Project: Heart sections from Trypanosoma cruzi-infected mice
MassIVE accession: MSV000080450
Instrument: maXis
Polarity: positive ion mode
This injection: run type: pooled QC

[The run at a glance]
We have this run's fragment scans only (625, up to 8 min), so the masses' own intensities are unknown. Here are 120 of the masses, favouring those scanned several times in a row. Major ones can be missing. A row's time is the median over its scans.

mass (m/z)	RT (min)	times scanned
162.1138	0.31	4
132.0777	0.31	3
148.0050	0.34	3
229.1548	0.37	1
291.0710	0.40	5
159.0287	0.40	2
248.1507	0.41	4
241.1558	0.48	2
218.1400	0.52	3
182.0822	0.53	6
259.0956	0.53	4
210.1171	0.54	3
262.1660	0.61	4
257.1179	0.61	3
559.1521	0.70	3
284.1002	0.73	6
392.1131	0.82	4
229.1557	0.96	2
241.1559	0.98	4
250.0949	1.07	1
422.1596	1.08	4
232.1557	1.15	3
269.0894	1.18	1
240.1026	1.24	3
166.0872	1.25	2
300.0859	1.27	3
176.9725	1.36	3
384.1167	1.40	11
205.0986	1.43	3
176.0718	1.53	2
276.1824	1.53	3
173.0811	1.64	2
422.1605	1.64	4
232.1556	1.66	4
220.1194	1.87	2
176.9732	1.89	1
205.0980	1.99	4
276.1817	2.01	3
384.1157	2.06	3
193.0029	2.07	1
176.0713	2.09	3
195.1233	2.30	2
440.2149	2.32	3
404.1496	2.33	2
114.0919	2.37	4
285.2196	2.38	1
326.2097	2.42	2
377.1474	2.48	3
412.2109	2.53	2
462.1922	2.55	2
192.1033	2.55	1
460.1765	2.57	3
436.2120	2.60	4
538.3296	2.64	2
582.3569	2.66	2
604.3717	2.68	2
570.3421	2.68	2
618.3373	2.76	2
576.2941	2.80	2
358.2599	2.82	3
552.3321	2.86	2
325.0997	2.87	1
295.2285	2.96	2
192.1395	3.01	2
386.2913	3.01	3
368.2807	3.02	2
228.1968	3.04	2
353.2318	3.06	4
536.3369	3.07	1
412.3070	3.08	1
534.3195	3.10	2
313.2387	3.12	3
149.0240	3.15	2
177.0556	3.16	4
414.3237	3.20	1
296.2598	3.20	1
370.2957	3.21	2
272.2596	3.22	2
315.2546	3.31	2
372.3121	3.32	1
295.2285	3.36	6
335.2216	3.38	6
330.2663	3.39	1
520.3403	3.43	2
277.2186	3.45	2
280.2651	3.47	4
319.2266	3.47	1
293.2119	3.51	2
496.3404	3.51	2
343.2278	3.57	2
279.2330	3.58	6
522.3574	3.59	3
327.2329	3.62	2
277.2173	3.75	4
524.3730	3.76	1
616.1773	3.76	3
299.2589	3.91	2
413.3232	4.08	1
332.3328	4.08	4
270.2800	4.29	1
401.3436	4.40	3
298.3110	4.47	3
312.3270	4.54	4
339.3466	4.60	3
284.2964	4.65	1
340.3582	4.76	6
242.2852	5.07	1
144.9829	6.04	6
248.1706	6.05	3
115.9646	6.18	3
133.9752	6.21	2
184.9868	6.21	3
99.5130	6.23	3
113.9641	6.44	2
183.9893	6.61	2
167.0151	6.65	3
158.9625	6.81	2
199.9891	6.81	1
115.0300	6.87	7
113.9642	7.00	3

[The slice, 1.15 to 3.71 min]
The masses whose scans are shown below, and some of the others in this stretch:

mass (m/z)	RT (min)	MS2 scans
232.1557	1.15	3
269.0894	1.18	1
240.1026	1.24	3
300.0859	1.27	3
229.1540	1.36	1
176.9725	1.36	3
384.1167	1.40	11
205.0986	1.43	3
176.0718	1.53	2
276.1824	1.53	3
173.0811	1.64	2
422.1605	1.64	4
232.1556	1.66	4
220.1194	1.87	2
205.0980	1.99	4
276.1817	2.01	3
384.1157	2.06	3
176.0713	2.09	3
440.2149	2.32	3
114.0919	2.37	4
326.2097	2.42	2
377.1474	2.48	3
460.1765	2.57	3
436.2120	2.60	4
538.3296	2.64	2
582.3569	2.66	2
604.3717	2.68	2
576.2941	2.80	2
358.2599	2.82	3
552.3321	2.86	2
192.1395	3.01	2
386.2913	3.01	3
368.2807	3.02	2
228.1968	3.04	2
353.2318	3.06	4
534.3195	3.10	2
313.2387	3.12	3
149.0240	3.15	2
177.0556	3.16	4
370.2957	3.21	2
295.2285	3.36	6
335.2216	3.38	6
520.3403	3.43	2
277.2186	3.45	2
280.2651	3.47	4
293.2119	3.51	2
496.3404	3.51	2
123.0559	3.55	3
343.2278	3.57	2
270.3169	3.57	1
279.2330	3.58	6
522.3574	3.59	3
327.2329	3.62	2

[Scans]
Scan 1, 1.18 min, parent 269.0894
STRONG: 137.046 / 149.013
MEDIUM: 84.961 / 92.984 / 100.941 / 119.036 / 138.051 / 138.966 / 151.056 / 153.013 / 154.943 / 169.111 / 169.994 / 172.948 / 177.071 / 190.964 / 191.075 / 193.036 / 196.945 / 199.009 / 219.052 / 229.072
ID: C10H13N4O5+; most likely C10H12N4O5 as [M+H]+. No structure assigned. Much of the strong signal is not assigned to this ion.

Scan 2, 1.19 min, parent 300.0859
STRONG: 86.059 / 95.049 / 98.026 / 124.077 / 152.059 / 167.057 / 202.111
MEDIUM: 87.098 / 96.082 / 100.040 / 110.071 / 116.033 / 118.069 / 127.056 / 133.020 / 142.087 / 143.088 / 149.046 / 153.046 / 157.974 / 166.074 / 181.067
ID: C9H19NO8P+; most likely C9H18NO8P as [M+H]+. No structure assigned.

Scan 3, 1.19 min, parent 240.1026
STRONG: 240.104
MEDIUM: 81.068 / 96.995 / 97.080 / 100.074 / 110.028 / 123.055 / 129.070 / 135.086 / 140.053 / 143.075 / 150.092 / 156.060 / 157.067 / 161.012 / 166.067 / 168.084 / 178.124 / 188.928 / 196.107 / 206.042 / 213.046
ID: Best ion formula, uncertain: C15H14NO2+. This scan alone may not settle the call.

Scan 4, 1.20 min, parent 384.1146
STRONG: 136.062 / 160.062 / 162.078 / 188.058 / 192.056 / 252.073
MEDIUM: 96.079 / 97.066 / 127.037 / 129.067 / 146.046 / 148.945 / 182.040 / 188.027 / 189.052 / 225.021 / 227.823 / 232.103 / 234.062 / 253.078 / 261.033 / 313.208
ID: Tentatively S-N6-succinyladenosine, O=C(O)CC(Nc1ncnc2c1ncn2C1OC(CO)C(O)C1O)C(=O)O (C14H17N5O8, [M+H]+). (p = 0.52).
Candidates for C14H17N5O8 [M+H]+, with the chance of each: S-N6-succinyladenosine, O=C(O)CC(Nc1ncnc2c1ncn2C1OC(CO)C(O)C1O)C(=O)O, p=0.52; none of these, p=0.48
Assigned peaks: m/z 97.066 C6H9O+; m/z 129.067 C5H9N2O2+; m/z 136.062 C5H6N5+; m/z 160.062 C7H6N5+; m/z 162.078 C7H8N5+; m/z 182.040 C3H8N3O6+; m/z 188.058 C8H6N5O+; m/z 189.052 C6H9N2O5+; m/z 232.103 C7H14N5O4+

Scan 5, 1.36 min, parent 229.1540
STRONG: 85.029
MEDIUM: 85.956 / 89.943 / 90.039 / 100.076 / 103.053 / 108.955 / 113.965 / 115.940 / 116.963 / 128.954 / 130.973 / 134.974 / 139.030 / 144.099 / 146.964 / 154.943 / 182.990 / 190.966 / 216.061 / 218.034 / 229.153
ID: Low-mass fragments fit 85.029 C4H5O2+.

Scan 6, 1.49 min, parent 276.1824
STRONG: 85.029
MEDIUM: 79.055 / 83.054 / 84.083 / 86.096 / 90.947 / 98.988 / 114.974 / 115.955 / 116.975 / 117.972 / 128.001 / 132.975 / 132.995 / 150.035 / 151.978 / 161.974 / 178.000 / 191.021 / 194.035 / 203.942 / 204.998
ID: Best ion formula, uncertain: C13H26NO5+. This scan alone may not settle the call. Much of the strong signal is not assigned to this ion.

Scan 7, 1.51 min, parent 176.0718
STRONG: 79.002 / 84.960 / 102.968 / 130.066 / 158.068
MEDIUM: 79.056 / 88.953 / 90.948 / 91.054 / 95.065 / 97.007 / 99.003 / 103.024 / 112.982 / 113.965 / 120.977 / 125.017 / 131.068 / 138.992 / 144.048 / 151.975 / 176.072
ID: C10H10NO2+; most likely C10H9NO2 as [M+H]+. No structure assigned. Much of the strong signal is not assigned to this ion.

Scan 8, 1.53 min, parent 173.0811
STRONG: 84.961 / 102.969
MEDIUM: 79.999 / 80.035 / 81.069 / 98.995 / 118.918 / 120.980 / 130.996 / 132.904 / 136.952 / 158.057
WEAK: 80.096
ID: Likely inorganic or metal-containing ion. (p = 0.80)

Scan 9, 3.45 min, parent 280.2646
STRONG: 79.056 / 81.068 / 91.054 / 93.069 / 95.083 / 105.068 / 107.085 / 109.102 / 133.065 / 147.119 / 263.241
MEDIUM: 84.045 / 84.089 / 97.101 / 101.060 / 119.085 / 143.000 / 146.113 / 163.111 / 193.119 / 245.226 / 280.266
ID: Ion formula C18H34NO+; adduct and structure open. Much of the strong signal is not assigned to this ion.

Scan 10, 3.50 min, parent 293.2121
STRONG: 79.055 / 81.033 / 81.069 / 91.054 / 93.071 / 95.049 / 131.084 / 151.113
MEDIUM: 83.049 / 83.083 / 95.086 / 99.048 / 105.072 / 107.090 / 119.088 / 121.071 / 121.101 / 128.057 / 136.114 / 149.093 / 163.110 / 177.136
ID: Ion formula C18H29O3+; adduct and structure open. (p = 1.00).
Assigned peaks: m/z 79.055 C6H7+; m/z 81.033 C5H5O+; m/z 81.069 C6H9+; m/z 83.049 C5H7O+; m/z 91.054 C7H7+; m/z 93.071 C7H9+; m/z 95.049 C6H7O+; m/z 95.086 C7H11+; m/z 121.101 C9H13+; m/z 151.113 C10H15O+

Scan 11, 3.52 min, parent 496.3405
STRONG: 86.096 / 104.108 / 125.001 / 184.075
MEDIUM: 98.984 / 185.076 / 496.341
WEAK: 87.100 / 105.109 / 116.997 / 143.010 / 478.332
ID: LPC 16:0, C24H50NO7P, [M+H]+; lysophosphatidylcholine by its class-specific fragments.
Assigned peaks: m/z 86.096 C5H12N+; m/z 98.984 H4O4P+; m/z 104.108 C5H14NO+; m/z 125.001 C2H6O4P+; m/z 496.341 C24H51NO7P+ precursor

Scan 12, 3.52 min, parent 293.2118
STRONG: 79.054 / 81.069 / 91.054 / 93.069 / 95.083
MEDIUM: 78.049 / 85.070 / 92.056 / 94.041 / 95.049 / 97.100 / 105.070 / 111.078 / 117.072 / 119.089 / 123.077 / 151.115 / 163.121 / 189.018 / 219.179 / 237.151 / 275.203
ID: Ion formula C18H29O3+; adduct and structure open. Much of the strong signal is not assigned to this ion.

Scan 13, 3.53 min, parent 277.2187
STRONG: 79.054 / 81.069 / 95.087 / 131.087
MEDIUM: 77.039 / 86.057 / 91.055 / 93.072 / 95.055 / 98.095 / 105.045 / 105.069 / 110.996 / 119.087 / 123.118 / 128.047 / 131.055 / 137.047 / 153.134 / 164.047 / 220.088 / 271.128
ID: Ion formula C18H29O2+; adduct and structure open. (p = 0.97).
Candidates for C18H28O2 [M+H]+, with the chance of each: Bolandiol, CC12CCC3C4CCC(O)C=C4CCC3C1CCC2O, p=0.11; 19-Nor-5-androstenediol, CC12CCC3C4CCC(O)CC4=CCC3C1CCC2O, p=0.11; none of these, p=0.78
Assigned peaks: m/z 77.039 C6H5+; m/z 79.054 C6H7+; m/z 81.069 C6H9+; m/z 91.055 C7H7+; m/z 95.087 C7H11+; m/z 105.069 C8H9+; m/z 119.087 C9H11+; m/z 123.118 C9H15+

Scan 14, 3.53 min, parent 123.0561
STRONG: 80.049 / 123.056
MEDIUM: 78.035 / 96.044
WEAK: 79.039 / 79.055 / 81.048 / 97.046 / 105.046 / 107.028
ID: [M+H]+ of C6H6N2O, probably Nicotinamide, NC(=O)c1cccnc1. (p = 0.89). Likely class: Pyridines and derivatives.
Candidates for C6H6N2O [M+H]+, with the chance of each: Nicotinamide, NC(=O)c1cccnc1, p=0.89; none of these, p=0.11
Assigned peaks: m/z 78.035 C5H4N+ (loss of CH3NO); m/z 80.049 C5H6N+ (loss of HNCO); m/z 96.044 C5H6NO+ (loss of HCN); m/z 105.046 C6H5N2+ (loss of H2O); m/z 123.056 C6H7N2O+ precursor

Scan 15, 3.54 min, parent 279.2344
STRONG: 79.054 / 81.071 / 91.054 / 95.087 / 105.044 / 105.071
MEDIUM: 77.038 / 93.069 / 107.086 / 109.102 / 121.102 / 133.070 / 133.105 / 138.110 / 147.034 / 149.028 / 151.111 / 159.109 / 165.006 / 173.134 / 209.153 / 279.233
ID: Ion formula C18H31O2+; adduct and structure open. (p = 1.00).
Assigned peaks: m/z 77.038 C6H5+; m/z 79.054 C6H7+; m/z 81.071 C6H9+; m/z 91.054 C7H7+; m/z 93.069 C7H9+; m/z 95.087 C7H11+; m/z 105.071 C8H9+; m/z 107.086 C8H11+; m/z 109.102 C8H13+; m/z 121.102 C9H13+; m/z 151.111 C10H15O+; m/z 209.153 C13H21O2+ (loss of C5H10); m/z 279.233 C18H31O2+ precursor

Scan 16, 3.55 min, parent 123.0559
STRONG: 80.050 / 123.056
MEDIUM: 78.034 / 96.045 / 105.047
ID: Best structure, with high confidence: Nicotinamide, NC(=O)c1cccnc1 (C6H6N2O, [M+H]+). (p = 0.91).
Candidates for C6H6N2O [M+H]+, with the chance of each: Nicotinamide, NC(=O)c1cccnc1, p=0.91; none of these, p=0.09
Assigned peaks: m/z 78.034 C5H4N+ (loss of CH3NO); m/z 80.050 C5H6N+ (loss of HNCO); m/z 96.045 C5H6NO+ (loss of HCN); m/z 123.056 C6H7N2O+ precursor

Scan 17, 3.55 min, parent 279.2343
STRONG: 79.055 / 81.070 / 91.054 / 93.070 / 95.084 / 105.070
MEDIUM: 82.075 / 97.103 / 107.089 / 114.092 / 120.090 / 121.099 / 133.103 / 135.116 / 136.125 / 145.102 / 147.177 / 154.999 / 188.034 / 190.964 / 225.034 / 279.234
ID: Ion formula C18H31O2+; adduct and structure open. (p = 1.00).
Assigned peaks: m/z 79.055 C6H7+; m/z 81.070 C6H9+; m/z 91.054 C7H7+; m/z 93.070 C7H9+; m/z 105.070 C8H9+; m/z 133.103 C10H13+; m/z 135.116 C10H15+; m/z 145.102 C11H13+; m/z 279.234 C18H31O2+ precursor

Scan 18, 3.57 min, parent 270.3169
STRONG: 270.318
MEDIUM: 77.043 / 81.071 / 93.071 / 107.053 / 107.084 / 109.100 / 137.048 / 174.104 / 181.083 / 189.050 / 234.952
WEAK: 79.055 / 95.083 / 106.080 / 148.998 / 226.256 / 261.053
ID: Best ion formula, uncertain: C18H40N+.

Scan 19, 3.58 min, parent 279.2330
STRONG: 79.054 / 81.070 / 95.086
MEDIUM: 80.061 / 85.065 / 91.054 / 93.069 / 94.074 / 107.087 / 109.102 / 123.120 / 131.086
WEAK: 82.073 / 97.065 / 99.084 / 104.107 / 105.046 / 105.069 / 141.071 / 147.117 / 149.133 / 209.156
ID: Ion formula C18H31O2+; adduct and structure open. (p = 1.00).
Assigned peaks: m/z 79.054 C6H7+; m/z 81.070 C6H9+; m/z 85.065 C5H9O+; m/z 91.054 C7H7+; m/z 93.069 C7H9+; m/z 95.086 C7H11+; m/z 105.069 C8H9+; m/z 109.102 C8H13+; m/z 131.086 C10H11+; m/z 149.133 C11H17+

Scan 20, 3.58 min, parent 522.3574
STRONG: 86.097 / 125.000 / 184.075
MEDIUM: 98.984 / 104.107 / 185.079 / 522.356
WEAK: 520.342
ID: lysophosphatidylcholine; LPC 18:1; C26H52NO7P; [M+H]+.
Assigned peaks: m/z 86.097 C5H12N+; m/z 98.984 H4O4P+; m/z 104.107 C5H14NO+; m/z 125.000 C2H6O4P+; m/z 522.356 C26H53NO7P+ precursor

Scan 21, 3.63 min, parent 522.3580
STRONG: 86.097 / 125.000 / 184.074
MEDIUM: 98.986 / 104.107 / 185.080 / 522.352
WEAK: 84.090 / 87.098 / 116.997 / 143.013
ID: Lipid: LPC 18:1 (C26H52NO7P, [M+H]+).
Assigned peaks: m/z 86.097 C5H12N+; m/z 98.986 H4O4P+; m/z 104.107 C5H14NO+; m/z 125.000 C2H6O4P+; m/z 184.074 C5H15NO4P+; m/z 522.352 C26H53NO7P+ precursor

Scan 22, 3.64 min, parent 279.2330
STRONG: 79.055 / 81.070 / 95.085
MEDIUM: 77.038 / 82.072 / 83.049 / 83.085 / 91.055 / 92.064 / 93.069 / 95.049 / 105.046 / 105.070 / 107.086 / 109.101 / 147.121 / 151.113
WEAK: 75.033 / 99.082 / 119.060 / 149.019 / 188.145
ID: Ion formula C18H31O2+; adduct and structure open. (p = 1.00).
Assigned peaks: m/z 77.038 C6H5+; m/z 79.055 C6H7+; m/z 81.070 C6H9+; m/z 83.049 C5H7O+; m/z 83.085 C6H11+; m/z 91.055 C7H7+; m/z 93.069 C7H9+; m/z 95.049 C6H7O+; m/z 95.085 C7H11+; m/z 99.082 C6H11O+; m/z 105.070 C8H9+; m/z 107.086 C8H11+; m/z 109.101 C8H13+; m/z 151.113 C10H15O+

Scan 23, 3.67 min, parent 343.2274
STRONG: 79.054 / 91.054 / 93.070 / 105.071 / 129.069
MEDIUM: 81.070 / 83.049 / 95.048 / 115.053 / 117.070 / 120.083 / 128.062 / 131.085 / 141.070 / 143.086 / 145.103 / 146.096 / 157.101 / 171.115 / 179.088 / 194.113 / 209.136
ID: C22H31O3+; most likely C22H30O3 as [M+H]+. No structure assigned. (p = 0.74).
Assigned peaks: m/z 79.054 C6H7+; m/z 81.070 C6H9+; m/z 83.049 C5H7O+; m/z 91.054 C7H7+; m/z 93.070 C7H9+; m/z 105.071 C8H9+; m/z 117.070 C9H9+; m/z 129.069 C10H9+; m/z 131.085 C10H11+; m/z 141.070 C11H9+; m/z 143.086 C11H11+; m/z 145.103 C11H13+; m/z 157.101 C12H13+

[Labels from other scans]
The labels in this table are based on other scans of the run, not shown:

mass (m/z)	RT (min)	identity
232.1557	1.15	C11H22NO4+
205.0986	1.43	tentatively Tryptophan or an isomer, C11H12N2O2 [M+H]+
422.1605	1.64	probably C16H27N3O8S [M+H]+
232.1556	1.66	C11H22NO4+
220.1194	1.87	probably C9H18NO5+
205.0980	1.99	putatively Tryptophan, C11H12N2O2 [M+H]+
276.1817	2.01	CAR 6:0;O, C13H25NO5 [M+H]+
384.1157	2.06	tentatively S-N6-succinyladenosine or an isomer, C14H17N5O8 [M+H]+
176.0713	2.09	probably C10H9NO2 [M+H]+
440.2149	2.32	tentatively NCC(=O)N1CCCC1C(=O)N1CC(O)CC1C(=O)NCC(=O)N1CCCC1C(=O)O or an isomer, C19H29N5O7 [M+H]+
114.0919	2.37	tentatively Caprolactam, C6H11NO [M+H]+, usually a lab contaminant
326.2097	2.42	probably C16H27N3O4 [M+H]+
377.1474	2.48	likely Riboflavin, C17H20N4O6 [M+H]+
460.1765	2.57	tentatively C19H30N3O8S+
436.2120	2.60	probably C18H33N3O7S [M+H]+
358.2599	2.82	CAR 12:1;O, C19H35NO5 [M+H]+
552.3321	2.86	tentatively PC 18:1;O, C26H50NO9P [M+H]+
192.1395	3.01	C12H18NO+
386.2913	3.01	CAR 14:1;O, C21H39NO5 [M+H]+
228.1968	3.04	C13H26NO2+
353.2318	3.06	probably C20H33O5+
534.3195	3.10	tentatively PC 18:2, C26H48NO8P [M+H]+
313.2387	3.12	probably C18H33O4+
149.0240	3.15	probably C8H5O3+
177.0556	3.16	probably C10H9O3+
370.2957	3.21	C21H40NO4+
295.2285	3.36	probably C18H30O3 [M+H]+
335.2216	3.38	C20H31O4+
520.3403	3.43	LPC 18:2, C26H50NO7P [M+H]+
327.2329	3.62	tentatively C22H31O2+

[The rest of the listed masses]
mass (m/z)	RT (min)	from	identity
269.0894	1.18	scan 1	probably C10H12N4O5 [M+H]+ (the spectrum may be mixed)
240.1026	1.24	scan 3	tentatively C15H14NO2+
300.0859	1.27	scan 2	probably C9H18NO8P [M+H]+
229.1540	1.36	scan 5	unlabelled
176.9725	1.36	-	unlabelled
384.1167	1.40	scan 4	tentatively S-N6-succinyladenosine, C14H17N5O8 [M+H]+
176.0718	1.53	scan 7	probably C10H9NO2 [M+H]+ (the spectrum may be mixed)
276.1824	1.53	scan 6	tentatively C13H26NO5+ (the spectrum may be mixed)
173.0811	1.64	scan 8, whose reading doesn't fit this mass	unlabelled
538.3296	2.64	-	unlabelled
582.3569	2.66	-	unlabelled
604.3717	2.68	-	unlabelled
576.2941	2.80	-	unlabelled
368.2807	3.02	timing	probably [M+H-H2O]+ of the molecule that gives 386.2913 (CAR 14:1;O)
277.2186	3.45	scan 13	C18H29O2+
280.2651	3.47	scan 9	probably C18H34NO+ (the spectrum may be mixed)
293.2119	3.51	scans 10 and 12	C18H29O3+
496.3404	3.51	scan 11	LPC 16:0, C24H50NO7P [M+H]+
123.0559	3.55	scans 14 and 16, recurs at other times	likely Nicotinamide, C6H6N2O [M+H]+ (perhaps background, or a peak's tail)
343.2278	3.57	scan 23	probably C22H30O3 [M+H]+
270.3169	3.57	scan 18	tentatively C18H40N+
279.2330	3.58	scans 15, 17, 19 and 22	C18H31O2+
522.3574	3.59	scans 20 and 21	LPC 18:1, C26H52NO7P [M+H]+

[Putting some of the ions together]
- At 3.01 min, 2 masses probably come from one molecule, CAR 14:1;O (C21H39NO5): 386.2913 [M+H]+ and 368.2807 [M+H-H2O]+.